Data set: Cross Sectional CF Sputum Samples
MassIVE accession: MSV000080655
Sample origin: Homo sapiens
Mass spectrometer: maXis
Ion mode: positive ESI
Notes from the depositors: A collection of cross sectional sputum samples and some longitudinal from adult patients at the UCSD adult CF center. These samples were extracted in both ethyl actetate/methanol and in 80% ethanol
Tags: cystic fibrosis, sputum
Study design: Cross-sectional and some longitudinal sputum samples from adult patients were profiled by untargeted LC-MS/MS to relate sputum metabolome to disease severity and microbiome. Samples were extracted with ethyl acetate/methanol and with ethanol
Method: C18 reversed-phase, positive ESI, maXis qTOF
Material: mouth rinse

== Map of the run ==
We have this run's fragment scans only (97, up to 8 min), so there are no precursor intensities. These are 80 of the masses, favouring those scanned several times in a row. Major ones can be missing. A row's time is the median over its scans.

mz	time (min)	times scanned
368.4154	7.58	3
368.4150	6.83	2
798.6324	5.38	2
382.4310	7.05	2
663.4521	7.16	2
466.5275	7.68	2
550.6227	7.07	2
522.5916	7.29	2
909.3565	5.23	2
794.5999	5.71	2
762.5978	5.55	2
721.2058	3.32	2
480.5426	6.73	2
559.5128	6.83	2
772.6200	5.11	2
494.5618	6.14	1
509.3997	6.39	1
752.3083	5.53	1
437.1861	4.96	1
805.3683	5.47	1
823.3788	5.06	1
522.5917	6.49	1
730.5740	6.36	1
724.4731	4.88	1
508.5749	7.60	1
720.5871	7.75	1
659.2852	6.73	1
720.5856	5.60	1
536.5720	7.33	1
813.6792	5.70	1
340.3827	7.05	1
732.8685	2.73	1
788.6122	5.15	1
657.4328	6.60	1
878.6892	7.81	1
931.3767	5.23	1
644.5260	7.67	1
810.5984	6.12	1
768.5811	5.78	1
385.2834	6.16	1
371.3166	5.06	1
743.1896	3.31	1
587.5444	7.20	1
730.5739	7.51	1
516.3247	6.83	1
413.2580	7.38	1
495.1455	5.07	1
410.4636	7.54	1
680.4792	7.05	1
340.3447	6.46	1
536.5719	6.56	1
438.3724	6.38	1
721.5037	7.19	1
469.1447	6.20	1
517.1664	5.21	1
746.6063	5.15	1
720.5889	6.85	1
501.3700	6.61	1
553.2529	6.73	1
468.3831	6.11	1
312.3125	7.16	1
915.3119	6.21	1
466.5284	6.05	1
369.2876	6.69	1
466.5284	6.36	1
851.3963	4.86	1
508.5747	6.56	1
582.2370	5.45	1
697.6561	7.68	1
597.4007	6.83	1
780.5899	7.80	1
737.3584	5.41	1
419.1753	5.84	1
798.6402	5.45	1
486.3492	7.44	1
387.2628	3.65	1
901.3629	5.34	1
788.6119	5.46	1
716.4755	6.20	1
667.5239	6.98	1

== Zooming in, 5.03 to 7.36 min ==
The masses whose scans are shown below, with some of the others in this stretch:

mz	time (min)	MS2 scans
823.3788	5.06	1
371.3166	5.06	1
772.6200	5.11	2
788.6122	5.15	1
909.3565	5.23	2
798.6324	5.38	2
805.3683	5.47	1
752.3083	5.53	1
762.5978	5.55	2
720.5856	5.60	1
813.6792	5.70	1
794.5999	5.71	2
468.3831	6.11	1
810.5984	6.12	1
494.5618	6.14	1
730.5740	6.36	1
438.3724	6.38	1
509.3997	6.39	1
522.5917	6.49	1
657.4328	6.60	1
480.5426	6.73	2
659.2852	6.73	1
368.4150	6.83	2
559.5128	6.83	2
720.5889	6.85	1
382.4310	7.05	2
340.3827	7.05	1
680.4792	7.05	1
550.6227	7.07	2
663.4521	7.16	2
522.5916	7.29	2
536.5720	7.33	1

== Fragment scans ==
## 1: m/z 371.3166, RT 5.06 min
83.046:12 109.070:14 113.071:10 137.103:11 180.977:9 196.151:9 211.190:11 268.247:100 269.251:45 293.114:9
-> Low-mass fragments fit 113.071 C5H9N2O+. Formula: undetermined. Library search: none.

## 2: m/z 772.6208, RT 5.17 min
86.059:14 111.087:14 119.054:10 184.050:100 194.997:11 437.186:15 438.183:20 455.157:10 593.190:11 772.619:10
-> A weak lead: PC 36:0, C44H88NO8P, [M+H-H2O]+. Confidence 0.58.
Assigned peaks: 772.619 C44H87NO7P+ (precursor) | 86.059 C4H8NO+

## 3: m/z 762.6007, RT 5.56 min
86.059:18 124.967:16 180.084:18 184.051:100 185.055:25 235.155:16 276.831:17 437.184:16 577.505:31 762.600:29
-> Low-mass fragments fit 86.059 C4H8NO+. Formula: undetermined. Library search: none.

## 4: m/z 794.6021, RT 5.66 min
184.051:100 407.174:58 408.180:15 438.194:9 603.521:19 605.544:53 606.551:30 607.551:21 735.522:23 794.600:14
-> Formula: undetermined. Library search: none.

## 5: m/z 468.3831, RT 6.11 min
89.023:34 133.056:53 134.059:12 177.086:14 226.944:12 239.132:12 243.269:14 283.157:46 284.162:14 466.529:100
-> Low-mass fragments fit 89.023 C3H5O3+. Formula: undetermined. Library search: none.

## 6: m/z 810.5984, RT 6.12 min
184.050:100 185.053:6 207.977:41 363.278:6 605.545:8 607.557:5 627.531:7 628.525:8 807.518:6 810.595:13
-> Ion formula probably C46H85NO8P+. Confidence 0.59. Likely class: Glycerophospholipids.
Assigned peaks: 207.977 C5H5O7P+•

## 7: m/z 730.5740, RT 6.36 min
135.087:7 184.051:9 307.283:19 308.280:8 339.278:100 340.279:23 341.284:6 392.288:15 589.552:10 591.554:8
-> Ion C41H81NO7P+, likely [M+H]+ of C41H80NO7P; structure open. Confidence 0.82.
Assigned peaks: 589.552 C39H73O3+

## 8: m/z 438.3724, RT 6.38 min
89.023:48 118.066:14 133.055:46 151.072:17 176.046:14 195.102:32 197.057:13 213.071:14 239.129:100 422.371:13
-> Low-mass fragments fit 118.066 C8H8N+, 89.023 C3H5O3+. Formula: undetermined. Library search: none.

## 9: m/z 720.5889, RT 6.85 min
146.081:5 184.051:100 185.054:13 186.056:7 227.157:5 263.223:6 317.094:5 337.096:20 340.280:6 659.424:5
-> Ion formula probably C40H83NO7P+.

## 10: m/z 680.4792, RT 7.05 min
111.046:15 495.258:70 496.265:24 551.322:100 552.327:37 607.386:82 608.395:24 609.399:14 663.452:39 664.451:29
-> Ion formula probably C42H67NO4P+. This scan alone may not settle the call.

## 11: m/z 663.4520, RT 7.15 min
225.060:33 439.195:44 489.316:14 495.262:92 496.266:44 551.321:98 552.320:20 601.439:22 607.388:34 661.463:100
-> Ion formula C42H64O4P+; adduct and structure open. Some main peaks are unassigned, so the spectrum may be mixed.

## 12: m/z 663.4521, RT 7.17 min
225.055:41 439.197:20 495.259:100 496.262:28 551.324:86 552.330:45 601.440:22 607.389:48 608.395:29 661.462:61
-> Ion C42H64O4P+, likely [M+H]+ of C42H63O4P; structure open. Some main peaks are unassigned, so the spectrum may be mixed.

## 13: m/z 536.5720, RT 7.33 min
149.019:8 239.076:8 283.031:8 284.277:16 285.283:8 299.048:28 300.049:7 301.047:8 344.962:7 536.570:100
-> Formula: undetermined. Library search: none.

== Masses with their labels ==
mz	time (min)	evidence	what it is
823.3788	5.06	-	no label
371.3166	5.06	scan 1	no label
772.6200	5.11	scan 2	tentatively PC 36:0, C44H88NO8P [M+H-H2O]+
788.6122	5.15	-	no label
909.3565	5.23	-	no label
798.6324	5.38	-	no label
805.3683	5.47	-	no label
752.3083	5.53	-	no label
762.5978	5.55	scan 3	no label
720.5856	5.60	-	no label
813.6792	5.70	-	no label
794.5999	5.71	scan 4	no label
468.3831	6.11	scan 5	no label
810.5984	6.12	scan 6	tentatively C46H85NO8P+
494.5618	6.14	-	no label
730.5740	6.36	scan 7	probably C41H80NO7P [M+H]+
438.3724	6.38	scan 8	no label
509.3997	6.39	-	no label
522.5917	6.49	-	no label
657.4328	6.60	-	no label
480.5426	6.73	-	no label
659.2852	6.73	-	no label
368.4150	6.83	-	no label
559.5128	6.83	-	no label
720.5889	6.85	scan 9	tentatively C40H83NO7P+
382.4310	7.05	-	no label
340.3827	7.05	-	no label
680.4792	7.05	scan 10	tentatively C42H67NO4P+
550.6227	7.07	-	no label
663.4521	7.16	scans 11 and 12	probably C42H63O4P [M+H]+ (the spectrum may be mixed)
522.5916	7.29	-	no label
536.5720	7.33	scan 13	no label